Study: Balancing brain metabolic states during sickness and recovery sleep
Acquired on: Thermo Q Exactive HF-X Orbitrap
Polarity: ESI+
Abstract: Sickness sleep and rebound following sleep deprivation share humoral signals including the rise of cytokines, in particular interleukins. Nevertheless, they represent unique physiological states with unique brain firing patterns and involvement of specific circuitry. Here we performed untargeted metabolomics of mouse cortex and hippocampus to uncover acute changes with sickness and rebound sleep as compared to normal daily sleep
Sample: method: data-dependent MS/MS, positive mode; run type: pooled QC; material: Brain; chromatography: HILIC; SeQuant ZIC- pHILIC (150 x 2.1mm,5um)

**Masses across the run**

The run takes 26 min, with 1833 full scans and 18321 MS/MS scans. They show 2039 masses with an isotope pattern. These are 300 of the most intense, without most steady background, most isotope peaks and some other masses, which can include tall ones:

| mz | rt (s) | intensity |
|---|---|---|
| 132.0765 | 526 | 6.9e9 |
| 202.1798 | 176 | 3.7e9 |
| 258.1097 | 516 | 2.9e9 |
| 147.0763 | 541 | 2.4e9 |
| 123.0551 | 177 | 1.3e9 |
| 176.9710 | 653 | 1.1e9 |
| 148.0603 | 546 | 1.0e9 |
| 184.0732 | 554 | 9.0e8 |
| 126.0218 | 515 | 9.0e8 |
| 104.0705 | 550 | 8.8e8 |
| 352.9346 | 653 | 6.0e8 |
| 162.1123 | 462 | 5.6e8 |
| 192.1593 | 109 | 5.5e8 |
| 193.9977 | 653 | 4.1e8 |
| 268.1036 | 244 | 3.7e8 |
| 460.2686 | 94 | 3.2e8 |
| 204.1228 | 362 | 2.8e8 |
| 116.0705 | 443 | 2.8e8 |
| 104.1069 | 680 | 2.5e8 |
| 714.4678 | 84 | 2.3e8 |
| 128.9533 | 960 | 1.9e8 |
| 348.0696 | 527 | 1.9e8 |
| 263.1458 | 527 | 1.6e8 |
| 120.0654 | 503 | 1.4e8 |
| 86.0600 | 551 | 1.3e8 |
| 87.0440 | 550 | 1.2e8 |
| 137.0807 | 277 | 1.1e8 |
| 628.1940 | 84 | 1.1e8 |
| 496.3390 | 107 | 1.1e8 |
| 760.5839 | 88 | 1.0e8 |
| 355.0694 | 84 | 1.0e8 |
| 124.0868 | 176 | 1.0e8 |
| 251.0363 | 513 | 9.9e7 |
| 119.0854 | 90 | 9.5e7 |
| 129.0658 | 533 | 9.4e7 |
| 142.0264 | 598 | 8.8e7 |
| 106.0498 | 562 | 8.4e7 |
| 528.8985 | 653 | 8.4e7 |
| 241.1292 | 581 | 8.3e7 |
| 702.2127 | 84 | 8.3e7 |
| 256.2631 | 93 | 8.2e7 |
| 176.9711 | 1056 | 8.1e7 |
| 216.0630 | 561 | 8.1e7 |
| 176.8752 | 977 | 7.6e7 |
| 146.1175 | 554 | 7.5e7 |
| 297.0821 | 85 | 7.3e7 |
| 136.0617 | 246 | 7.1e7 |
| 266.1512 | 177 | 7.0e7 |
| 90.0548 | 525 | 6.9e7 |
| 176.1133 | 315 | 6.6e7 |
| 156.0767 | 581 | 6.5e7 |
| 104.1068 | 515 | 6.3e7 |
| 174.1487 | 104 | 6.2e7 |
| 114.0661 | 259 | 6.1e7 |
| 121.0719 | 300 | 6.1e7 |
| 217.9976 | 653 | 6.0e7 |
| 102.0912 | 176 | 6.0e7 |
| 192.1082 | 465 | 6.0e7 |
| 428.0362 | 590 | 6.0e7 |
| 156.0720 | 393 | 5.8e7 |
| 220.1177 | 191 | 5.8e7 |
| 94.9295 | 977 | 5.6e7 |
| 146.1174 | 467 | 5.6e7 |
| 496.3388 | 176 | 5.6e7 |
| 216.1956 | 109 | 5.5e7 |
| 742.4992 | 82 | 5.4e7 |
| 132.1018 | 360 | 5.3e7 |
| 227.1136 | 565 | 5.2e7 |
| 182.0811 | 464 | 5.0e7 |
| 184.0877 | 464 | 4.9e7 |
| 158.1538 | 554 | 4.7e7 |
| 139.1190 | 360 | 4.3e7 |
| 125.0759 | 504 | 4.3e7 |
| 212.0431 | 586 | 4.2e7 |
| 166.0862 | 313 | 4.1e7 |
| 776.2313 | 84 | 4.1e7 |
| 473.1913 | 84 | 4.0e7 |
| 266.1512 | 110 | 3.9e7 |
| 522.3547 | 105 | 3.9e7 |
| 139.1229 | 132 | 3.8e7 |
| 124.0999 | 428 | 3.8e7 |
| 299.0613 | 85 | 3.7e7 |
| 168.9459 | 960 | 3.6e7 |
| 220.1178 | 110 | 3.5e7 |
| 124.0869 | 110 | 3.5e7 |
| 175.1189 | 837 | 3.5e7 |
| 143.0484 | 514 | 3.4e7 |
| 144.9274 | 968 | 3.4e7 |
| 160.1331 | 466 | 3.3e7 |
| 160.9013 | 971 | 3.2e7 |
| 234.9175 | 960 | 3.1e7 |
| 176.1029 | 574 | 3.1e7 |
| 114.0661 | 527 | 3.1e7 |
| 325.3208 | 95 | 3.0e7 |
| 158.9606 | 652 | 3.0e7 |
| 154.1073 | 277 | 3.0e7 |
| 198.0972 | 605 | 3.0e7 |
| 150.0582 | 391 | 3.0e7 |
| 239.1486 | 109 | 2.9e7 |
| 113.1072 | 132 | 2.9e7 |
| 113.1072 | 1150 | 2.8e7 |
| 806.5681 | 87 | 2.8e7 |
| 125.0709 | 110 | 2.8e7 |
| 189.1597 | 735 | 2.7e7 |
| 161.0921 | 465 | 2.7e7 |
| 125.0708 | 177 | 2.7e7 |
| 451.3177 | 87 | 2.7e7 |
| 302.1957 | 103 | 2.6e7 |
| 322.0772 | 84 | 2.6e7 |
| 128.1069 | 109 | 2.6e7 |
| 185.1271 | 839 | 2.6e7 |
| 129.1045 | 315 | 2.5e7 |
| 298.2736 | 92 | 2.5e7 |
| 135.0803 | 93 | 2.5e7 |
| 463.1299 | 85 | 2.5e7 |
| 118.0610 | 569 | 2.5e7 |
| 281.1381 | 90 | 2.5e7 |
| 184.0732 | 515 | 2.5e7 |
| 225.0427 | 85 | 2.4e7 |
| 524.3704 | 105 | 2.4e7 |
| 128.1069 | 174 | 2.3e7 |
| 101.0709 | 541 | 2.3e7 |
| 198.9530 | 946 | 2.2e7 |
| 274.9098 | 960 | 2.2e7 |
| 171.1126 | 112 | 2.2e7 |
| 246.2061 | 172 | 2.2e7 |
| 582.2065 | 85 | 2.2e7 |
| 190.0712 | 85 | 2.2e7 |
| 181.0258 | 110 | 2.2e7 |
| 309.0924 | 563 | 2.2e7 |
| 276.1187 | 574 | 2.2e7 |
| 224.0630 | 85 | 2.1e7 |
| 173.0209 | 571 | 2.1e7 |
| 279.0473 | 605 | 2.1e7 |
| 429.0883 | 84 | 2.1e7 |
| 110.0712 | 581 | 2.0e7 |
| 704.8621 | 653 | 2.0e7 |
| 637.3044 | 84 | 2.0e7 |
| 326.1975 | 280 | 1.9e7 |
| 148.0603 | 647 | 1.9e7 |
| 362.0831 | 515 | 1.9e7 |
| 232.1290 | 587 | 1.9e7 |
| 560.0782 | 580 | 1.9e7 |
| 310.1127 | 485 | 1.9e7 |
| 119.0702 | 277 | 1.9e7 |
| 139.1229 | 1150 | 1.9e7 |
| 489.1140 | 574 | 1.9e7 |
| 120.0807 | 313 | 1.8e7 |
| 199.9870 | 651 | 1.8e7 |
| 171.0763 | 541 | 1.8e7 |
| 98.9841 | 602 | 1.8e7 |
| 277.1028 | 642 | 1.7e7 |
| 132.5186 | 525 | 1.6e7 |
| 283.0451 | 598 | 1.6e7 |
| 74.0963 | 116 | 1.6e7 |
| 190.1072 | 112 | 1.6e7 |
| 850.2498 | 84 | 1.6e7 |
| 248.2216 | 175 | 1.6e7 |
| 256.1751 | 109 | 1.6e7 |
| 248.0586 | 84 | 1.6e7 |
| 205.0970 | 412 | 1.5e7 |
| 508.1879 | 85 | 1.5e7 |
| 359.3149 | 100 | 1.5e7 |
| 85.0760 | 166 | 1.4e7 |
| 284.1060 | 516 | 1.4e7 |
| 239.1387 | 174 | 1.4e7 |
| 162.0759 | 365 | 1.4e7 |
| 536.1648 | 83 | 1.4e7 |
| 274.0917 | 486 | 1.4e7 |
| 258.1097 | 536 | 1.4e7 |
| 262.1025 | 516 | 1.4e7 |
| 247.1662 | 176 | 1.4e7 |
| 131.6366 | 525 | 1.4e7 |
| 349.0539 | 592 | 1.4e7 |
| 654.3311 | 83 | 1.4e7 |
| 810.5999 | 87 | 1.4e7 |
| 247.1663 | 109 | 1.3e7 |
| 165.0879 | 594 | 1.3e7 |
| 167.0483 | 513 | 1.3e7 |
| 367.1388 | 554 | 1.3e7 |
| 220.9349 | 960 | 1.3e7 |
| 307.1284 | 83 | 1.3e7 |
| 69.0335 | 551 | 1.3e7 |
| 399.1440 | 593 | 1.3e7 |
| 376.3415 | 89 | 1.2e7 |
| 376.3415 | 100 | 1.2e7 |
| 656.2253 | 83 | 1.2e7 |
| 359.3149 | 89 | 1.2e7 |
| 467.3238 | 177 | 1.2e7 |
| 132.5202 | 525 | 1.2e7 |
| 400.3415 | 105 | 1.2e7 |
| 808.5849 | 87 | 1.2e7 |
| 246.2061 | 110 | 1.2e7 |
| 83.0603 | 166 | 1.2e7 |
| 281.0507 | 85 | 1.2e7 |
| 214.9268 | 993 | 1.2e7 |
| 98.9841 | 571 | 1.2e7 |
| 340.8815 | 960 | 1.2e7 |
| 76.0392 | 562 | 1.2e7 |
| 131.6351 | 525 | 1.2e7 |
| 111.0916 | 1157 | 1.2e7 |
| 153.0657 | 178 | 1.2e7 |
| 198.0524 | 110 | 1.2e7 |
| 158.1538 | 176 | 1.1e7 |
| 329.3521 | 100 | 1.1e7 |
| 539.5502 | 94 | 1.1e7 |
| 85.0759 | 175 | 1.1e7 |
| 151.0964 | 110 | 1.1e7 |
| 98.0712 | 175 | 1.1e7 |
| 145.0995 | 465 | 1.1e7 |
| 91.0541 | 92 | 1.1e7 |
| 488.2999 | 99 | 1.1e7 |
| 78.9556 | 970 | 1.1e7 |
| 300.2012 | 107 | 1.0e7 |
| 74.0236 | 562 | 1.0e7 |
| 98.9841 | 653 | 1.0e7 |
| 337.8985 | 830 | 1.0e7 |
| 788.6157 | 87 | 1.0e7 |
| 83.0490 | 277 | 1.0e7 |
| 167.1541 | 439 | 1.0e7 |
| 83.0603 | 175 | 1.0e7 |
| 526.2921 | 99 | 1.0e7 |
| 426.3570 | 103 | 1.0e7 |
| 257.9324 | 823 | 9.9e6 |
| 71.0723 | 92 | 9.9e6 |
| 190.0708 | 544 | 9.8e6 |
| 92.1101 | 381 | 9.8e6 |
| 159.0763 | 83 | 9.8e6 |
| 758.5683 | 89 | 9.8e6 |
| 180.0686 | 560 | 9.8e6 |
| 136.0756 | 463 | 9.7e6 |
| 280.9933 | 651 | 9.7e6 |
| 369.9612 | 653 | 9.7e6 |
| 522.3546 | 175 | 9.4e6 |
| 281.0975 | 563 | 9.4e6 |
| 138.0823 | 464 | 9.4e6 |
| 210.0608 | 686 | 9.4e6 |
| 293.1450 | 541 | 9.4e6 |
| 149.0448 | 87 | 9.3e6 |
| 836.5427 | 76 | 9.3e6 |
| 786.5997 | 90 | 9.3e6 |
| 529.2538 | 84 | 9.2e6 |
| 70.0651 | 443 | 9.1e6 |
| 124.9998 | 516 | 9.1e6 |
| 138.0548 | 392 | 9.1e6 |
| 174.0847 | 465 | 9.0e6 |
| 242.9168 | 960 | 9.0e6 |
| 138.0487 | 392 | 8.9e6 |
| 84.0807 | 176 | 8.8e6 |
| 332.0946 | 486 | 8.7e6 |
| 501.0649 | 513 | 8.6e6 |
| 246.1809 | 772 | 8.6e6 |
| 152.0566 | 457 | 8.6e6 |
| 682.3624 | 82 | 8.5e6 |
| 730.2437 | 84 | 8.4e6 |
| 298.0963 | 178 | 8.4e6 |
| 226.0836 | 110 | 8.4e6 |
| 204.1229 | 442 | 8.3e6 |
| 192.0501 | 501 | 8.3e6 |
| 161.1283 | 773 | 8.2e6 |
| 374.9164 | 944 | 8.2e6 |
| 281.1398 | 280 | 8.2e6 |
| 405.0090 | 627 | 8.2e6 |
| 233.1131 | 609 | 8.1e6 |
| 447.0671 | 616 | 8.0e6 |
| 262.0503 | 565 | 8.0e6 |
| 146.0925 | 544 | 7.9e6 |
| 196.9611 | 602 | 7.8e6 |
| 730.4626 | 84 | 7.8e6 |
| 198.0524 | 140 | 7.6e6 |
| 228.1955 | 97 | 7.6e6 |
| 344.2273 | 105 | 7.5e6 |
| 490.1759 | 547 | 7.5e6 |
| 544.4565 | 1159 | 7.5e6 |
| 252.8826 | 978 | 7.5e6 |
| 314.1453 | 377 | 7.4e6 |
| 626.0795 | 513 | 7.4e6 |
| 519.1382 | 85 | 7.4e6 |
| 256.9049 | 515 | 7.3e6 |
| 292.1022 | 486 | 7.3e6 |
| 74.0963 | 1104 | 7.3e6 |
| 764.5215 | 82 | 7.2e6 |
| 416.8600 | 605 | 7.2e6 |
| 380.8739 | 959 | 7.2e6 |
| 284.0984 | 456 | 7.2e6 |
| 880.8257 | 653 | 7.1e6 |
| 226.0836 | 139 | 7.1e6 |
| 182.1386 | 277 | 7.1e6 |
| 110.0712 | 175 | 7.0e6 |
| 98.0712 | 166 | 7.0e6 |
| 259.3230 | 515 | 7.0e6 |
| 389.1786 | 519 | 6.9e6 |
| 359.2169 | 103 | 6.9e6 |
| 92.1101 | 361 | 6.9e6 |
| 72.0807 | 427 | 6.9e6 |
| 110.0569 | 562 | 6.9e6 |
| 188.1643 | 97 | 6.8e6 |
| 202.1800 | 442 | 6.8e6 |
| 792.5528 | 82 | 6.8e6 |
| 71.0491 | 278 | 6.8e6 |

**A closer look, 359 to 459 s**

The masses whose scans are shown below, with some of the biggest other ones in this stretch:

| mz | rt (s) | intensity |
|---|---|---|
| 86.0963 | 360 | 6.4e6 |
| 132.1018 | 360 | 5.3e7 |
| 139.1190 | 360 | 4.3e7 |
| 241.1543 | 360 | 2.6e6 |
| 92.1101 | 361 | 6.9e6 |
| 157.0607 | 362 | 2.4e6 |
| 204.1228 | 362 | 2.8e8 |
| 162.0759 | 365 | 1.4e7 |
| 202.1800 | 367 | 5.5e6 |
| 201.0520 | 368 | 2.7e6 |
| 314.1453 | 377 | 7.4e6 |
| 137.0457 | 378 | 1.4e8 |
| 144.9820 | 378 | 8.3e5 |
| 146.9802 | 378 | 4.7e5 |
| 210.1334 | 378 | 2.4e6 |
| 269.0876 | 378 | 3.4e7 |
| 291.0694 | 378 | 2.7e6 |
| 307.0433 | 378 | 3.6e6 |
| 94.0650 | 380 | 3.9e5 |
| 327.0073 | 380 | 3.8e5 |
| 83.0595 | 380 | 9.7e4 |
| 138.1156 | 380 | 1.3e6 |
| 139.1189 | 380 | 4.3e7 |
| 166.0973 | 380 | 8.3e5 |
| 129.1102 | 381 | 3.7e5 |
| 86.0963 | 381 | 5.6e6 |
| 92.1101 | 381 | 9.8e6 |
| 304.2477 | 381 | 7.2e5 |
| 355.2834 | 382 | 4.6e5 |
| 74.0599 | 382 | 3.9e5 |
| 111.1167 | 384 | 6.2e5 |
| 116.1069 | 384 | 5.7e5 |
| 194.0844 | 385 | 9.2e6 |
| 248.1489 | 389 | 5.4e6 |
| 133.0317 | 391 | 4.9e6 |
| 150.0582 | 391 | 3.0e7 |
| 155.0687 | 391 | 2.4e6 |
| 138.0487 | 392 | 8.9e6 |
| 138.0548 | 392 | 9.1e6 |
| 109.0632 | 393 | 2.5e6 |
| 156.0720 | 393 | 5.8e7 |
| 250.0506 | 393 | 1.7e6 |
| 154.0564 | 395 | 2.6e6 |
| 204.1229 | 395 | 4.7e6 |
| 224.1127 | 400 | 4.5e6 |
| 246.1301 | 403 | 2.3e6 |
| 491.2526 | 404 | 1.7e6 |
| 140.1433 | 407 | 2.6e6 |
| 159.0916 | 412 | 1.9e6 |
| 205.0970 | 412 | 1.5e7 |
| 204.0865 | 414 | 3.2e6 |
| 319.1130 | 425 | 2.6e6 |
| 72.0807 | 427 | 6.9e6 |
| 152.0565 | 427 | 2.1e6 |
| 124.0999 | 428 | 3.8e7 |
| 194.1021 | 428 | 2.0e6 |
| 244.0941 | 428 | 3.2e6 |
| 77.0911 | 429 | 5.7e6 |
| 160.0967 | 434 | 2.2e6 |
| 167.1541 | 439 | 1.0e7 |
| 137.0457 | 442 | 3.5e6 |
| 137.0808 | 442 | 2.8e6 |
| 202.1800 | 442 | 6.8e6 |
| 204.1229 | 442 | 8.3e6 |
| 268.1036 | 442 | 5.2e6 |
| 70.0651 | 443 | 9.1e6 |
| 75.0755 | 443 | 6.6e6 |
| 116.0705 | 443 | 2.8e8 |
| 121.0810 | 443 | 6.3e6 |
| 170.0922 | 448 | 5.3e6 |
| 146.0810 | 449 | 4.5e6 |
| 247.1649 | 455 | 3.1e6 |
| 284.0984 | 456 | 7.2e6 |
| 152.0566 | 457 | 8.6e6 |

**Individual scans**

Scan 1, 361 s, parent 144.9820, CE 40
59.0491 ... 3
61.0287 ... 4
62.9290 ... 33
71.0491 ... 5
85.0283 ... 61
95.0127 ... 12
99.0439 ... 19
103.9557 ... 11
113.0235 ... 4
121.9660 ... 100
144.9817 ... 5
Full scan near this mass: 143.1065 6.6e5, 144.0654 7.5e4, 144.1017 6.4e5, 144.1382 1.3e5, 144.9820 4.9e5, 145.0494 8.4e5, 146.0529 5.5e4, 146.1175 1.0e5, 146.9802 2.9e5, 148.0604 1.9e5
Likely inorganic or metal-containing ion. A better scan would help confirm this. The spectrum may be mixed.

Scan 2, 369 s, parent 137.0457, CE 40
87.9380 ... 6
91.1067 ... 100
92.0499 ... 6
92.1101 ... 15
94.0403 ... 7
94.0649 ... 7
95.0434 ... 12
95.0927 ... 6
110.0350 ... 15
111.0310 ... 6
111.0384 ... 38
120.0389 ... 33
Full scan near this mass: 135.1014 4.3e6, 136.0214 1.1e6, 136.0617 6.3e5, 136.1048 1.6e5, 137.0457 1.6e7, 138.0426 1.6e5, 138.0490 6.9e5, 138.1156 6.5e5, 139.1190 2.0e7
Losses from the precursor: HCN to 110.0350. Peaks explained: 110.0350 C4H4N3O+, 94.0403 C4H4N3+. Tentative composition C5H5N4O+. Much of the strong signal is not assigned to this ion.

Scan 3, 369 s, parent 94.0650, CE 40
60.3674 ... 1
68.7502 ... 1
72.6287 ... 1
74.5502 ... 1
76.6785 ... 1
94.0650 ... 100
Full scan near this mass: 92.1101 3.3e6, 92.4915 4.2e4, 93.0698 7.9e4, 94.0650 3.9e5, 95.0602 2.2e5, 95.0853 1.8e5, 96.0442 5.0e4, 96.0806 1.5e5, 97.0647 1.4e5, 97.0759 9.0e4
Tentative composition C6H8N+. This ion alone may not settle the call.

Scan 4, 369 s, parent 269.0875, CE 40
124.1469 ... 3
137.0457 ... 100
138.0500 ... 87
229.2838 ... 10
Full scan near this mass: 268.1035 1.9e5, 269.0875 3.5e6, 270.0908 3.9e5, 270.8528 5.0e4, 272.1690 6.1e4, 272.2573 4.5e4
Ion formula C10H13N4O5+; adduct and structure open.

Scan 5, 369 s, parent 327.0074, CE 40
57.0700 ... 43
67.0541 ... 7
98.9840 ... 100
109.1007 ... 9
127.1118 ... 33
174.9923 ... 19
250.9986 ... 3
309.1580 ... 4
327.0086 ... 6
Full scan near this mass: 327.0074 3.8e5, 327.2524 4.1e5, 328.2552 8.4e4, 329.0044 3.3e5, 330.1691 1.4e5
Tentative composition C9H19Cl3O4P+. The spectrum may be mixed.

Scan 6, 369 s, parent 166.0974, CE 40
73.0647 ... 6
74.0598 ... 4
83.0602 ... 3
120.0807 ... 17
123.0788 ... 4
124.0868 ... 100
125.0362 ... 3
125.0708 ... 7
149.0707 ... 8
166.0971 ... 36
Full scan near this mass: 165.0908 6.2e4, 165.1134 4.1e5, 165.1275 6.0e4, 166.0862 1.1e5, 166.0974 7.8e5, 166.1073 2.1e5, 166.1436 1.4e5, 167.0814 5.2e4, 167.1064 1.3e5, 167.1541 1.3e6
Likely formula C8H11N3O ([M+H]+, ion C8H12N3O+).

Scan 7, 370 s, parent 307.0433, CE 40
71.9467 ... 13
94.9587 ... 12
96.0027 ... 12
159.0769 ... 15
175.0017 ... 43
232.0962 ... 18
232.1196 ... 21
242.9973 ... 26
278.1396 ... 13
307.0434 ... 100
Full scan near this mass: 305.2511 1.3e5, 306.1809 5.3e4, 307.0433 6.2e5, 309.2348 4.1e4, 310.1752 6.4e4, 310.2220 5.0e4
Elutes with scan 4, and together they fit one molecule, C10H12N4O5, as [M+H]+ there and [M+K]+ here. So this ion is probably C10H12KN4O5+.

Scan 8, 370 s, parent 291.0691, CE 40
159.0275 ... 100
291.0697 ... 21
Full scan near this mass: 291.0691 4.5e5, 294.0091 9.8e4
Elutes with scan 4, and the two masses fit one molecule, C10H12N4O5, as [M+H]+ there and [M+Na]+ here. The ion is then C10H12N4NaO5+.

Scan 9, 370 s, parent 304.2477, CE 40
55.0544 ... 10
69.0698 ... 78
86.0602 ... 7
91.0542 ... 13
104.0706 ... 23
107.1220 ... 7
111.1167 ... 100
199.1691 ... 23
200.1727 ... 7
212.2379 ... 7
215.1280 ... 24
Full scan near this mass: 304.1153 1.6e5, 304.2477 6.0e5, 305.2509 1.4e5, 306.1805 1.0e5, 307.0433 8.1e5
Ion formula C16H34NO4+; adduct and structure open.

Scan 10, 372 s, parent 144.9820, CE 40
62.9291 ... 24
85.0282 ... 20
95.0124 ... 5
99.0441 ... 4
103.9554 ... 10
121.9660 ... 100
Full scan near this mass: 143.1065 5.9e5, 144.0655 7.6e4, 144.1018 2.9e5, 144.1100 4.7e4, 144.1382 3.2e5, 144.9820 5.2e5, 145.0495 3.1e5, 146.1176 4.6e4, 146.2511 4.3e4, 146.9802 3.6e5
Likely inorganic or metal-containing ion. A better scan would help confirm this.

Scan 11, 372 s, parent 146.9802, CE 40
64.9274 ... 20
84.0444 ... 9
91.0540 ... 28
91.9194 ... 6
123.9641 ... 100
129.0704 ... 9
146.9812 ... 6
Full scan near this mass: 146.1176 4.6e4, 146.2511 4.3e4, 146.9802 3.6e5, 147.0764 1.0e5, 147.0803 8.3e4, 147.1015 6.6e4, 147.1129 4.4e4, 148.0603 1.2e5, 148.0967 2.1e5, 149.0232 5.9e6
Unknown.

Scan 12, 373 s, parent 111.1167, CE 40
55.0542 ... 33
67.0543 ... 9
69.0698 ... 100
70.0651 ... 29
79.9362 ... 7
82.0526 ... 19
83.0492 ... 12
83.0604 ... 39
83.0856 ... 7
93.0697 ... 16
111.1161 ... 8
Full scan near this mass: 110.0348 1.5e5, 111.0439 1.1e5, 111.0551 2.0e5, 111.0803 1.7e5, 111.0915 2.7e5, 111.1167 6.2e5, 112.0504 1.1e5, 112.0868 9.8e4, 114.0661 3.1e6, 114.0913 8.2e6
Losses from the precursor: C3H6 to 69.0698, C4H8 to 55.0542. By mass alone: 83.0856 C6H11+, 69.0698 C5H9+, 67.0543 C5H7+, 55.0542 C4H7+. The spectrum may be mixed.

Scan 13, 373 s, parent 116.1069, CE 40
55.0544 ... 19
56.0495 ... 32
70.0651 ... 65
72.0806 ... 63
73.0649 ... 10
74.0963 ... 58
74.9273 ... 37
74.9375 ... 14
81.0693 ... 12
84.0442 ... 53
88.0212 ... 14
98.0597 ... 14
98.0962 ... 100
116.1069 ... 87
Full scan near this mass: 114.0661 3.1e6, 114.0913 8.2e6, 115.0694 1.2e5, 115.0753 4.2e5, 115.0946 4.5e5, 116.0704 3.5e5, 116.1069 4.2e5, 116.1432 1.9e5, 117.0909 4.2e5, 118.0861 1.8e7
Fragments: 98.0962 C6H12N+, 74.0963 C4H12N+, 72.0806 C4H10N+, 70.0651 C4H8N+, 56.0495 C3H6N+, 55.0544 C4H7+. Ion formula C6H14NO+; adduct and structure open.

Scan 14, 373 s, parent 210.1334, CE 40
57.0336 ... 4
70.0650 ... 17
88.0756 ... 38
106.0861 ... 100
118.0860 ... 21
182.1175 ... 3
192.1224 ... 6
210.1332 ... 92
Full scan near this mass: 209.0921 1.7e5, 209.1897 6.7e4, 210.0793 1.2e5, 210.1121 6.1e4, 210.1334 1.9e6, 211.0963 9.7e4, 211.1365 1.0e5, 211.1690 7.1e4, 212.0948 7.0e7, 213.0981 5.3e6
Ion formula C8H20NO5+; adduct and structure open. Likely class: Organonitrogen compounds.

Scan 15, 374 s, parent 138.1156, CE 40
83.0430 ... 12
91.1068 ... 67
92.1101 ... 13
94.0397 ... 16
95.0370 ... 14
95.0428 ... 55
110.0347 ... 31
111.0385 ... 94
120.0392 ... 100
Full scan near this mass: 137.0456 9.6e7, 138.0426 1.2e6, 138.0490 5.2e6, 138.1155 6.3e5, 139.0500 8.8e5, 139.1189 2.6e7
No annotation. The spectrum may be mixed.

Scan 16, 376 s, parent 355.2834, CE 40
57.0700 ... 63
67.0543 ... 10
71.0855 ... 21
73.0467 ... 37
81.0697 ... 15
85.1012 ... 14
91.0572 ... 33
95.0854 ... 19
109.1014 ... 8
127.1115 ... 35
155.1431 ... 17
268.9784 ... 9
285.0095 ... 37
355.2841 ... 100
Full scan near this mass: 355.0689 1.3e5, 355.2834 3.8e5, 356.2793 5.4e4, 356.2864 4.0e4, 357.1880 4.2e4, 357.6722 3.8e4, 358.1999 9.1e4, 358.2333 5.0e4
Fragments: 127.1115 C8H15O+, 57.0700 C4H9+. Tentative composition C21H39O4+.

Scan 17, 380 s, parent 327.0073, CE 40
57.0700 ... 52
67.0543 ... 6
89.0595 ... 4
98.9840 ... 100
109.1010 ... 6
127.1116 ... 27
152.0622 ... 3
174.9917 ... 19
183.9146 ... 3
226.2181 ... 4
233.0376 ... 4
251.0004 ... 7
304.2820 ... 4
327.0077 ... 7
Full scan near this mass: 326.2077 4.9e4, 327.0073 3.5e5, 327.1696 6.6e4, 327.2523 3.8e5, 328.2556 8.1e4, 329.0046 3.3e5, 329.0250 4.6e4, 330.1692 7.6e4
Tentative composition C9H19Cl3O4P+. The spectrum may be mixed.

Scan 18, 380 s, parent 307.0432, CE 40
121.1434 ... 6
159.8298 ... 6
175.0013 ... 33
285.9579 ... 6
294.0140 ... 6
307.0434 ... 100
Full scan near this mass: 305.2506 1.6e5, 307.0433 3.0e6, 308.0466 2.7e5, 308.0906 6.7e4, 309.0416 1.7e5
Elutes with scan 4, and the two masses fit one molecule, C10H12N4O5, as [M+H]+ there and [M+K]+ here. The ion is then C10H12KN4O5+.

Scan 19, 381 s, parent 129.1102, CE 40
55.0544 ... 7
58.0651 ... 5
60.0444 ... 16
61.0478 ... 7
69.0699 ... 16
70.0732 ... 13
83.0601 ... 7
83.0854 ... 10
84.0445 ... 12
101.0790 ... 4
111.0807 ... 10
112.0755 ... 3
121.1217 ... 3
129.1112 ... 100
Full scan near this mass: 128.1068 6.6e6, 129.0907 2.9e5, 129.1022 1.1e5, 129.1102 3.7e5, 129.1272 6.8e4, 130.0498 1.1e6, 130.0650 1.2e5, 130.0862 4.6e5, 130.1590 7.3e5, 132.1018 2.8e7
Ion formula C7H14NO+; adduct and structure open. The selected precursor is its M+1 isotope peak. The spectrum may be mixed.

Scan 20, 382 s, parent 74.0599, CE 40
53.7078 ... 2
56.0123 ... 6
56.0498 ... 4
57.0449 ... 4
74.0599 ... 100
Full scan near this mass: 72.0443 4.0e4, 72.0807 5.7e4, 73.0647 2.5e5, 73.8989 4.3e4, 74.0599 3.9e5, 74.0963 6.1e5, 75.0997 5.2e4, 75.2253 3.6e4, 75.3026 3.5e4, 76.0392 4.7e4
Losses from the precursor: H2O to 56.0498. Likely formula C3H7NO ([M+H]+, ion C3H8NO+). The spectrum may be mixed.

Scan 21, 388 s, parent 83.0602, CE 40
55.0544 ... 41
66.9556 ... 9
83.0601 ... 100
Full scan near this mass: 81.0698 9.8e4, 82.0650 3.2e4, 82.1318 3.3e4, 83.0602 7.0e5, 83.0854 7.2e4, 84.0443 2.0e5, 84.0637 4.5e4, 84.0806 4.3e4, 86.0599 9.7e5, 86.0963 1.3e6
Ion formula C4H7N2+; adduct and structure open. A better scan would help confirm this.

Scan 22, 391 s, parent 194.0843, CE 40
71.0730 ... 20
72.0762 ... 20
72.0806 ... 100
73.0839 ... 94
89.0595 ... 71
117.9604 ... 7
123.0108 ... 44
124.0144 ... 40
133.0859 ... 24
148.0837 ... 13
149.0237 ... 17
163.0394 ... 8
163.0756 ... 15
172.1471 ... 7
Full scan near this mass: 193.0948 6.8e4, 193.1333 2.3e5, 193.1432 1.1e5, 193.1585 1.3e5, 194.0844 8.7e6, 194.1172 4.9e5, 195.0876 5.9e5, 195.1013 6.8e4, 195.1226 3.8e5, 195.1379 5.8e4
Fragment formulas: 123.0108 C3H7O3S+, 89.0595 C4H9O2+, 72.0806 C4H10N+. Tentative composition C7H16NO3S+.

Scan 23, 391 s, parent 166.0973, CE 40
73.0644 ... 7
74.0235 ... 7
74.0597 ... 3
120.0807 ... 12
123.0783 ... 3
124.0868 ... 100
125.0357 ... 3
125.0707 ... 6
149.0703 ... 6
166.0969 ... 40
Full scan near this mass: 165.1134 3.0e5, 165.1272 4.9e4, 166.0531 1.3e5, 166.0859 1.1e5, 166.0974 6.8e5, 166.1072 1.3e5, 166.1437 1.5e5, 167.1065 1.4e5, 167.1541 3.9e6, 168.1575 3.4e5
Peaks explained: 124.0868 C6H10N3+, 73.0644 C4H9O+. Ion formula C8H12N3O+; adduct and structure open.

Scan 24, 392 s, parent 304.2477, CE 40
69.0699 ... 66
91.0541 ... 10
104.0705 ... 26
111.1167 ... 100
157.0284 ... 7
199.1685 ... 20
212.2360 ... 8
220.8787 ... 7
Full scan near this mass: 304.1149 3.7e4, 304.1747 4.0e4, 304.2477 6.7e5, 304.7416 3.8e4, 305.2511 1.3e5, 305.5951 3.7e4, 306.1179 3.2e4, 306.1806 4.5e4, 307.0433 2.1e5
Ion formula C16H34NO4+; adduct and structure open. Likely class: Carboxylic acids and derivatives.

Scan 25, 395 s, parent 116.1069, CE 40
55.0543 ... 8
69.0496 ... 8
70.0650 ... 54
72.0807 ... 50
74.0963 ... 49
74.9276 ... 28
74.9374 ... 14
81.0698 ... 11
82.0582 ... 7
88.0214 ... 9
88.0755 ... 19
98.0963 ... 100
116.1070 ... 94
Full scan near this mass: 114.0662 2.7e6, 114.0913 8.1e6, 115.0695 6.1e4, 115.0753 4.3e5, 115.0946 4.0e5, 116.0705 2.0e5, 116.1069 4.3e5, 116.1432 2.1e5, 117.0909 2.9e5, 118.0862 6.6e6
Losses from the precursor: H2O to 98.0963, C2H2O to 74.0963, C2H6O to 70.0650. Candidate ion formulas, none certain: C6H14NO+ 0.94. The first would be C6H13NO as [M+H]+. Assuming C6H14NO+: fragment formulas: 98.0963 C6H12N+, 74.0963 C4H12N+, 72.0807 C4H10N+, 70.0650 C4H8N+. The spectrum may be mixed.

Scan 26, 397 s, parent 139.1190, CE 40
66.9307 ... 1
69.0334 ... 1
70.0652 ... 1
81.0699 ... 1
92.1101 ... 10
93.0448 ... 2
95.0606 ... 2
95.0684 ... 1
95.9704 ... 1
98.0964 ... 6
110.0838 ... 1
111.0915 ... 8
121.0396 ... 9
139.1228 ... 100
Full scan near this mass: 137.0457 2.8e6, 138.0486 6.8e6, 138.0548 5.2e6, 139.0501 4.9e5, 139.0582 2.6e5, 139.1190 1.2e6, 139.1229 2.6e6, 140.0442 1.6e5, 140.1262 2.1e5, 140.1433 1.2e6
No confident match or formula. The spectrum may be mixed.

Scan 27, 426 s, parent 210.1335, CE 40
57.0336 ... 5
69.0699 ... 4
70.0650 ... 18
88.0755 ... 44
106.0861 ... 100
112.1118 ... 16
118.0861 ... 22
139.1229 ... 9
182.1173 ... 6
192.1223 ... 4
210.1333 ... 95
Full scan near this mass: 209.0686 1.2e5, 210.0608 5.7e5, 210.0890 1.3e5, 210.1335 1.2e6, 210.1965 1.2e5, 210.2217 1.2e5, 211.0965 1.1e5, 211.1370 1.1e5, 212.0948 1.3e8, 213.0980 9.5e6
Likely bis-tris, OCCN(CCO)C(CO)(CO)CO or a close isomer (C8H19NO5, [M+H]+). Likely class: Organonitrogen compounds. The spectrum may be mixed.
Possible structures for C8H19NO5 [M+H]+ (probability): bis-tris, OCCN(CCO)C(CO)(CO)CO, p=0.43; none of these, p=0.57

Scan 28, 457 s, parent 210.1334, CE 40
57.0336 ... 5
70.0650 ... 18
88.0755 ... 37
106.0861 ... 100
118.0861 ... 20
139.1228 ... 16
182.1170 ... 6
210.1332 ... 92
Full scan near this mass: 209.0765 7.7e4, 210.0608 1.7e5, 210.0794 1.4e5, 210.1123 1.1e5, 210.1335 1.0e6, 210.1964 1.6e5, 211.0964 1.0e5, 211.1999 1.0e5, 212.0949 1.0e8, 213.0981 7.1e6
Ion formula C8H20NO5+; adduct and structure open. Likely class: Organonitrogen compounds.

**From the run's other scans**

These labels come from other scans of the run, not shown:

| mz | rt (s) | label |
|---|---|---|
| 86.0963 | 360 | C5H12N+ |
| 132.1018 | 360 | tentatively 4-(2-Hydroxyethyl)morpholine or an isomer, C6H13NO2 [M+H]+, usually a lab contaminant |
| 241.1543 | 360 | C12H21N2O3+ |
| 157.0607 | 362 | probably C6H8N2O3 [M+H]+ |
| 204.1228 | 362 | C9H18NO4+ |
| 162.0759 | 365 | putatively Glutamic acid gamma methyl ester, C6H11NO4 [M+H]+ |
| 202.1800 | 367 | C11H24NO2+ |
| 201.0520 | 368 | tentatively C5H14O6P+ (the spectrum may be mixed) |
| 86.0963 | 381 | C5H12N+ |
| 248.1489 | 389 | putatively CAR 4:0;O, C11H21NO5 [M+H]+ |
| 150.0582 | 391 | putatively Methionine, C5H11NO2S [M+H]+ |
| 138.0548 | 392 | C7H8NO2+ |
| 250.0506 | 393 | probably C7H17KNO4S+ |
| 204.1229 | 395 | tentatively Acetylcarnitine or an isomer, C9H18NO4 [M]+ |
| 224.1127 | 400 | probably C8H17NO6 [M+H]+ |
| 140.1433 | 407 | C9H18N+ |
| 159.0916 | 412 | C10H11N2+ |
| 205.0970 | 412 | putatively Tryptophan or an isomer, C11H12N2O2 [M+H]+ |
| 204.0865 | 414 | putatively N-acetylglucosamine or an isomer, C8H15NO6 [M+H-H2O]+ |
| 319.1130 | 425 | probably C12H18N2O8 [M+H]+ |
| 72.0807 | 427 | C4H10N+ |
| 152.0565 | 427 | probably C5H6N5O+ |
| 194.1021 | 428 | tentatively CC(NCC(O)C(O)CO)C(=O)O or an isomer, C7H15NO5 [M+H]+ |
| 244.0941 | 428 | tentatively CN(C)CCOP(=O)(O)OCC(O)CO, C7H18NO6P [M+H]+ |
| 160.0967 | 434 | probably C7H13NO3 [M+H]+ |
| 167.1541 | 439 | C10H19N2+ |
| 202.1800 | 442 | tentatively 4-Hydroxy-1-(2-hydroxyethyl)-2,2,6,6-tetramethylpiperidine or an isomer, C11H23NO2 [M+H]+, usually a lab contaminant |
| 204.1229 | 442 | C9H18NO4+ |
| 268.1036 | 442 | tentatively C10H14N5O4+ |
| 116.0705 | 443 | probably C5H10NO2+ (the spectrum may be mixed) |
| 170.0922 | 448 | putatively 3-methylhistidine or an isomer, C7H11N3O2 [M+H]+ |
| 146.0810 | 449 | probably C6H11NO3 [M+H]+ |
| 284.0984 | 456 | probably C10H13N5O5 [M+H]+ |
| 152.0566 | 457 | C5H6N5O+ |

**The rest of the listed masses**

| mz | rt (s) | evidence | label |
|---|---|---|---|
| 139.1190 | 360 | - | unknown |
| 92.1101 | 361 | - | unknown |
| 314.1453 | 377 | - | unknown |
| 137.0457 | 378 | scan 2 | tentatively C5H5N4O+ (the spectrum may be mixed) |
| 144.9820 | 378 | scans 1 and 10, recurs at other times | probably an inorganic or metal-containing ion (perhaps background, or a peak's tail) |
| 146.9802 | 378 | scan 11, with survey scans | probably an isotope peak of 144.9820 |
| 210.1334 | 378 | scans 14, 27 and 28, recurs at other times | likely bis-tris or an isomer, C8H19NO5 [M+H]+ (the spectrum may be mixed), usually a lab contaminant (perhaps background, or a peak's tail) |
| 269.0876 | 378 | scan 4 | C10H13N4O5+, which with 291.0694 and 307.0433 fits [M+H]+ of C10H12N4O5 |
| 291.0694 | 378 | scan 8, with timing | probably [M+Na]+ of the molecule that gives 269.0876 (C10H12N4O5) |
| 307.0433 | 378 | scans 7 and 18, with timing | probably [M+K]+ of the molecule that gives 269.0876 (C10H12N4O5) |
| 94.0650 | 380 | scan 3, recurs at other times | tentatively C6H8N+ (perhaps background, or a peak's tail) |
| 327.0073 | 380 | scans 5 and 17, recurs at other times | tentatively C9H19Cl3O4P+ (the spectrum may be mixed) (perhaps background, or a peak's tail) |
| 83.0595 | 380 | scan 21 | probably C4H7N2+ |
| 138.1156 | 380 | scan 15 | unknown |
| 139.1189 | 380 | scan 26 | unknown |
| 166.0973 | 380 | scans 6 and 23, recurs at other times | probably C8H11N3O [M+H]+ (perhaps background, or a peak's tail) |
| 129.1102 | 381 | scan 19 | perhaps an isotope peak of C7H14NO+ |
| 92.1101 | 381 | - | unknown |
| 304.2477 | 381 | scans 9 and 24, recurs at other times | C16H34NO4+ (perhaps background, or a peak's tail) |
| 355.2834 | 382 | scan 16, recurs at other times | tentatively C21H39O4+ (perhaps background, or a peak's tail) |
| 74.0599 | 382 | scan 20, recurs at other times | probably C3H7NO [M+H]+ (the spectrum may be mixed) (perhaps background, or a peak's tail) |
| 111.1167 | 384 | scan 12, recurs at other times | unknown (perhaps background, or a peak's tail) |
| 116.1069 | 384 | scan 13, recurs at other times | C6H14NO+ (perhaps background, or a peak's tail) |
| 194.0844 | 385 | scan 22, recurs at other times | tentatively C7H16NO3S+ (perhaps background, or a peak's tail) |
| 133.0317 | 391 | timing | probably [M+H-NH3]+ of the molecule that gives 150.0582 (putatively Methionine) |
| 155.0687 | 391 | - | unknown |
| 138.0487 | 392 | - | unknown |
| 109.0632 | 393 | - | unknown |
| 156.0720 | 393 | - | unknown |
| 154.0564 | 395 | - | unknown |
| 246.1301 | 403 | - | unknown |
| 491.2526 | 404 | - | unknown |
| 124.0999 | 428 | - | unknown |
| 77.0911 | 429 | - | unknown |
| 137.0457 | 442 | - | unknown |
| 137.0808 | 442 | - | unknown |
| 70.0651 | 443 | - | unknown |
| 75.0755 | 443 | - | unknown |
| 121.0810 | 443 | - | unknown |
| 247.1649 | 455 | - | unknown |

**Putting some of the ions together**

- At 378 s, 3 masses probably come from one molecule, C10H12N4O5: 269.0876 [M+H]+, 291.0694 [M+Na]+ and 307.0433 [M+K]+.
- At 391 s, 2 masses probably come from one molecule, putatively Methionine (C5H11NO2S): 150.0582 [M+H]+ and 133.0317 [M+H-NH3]+.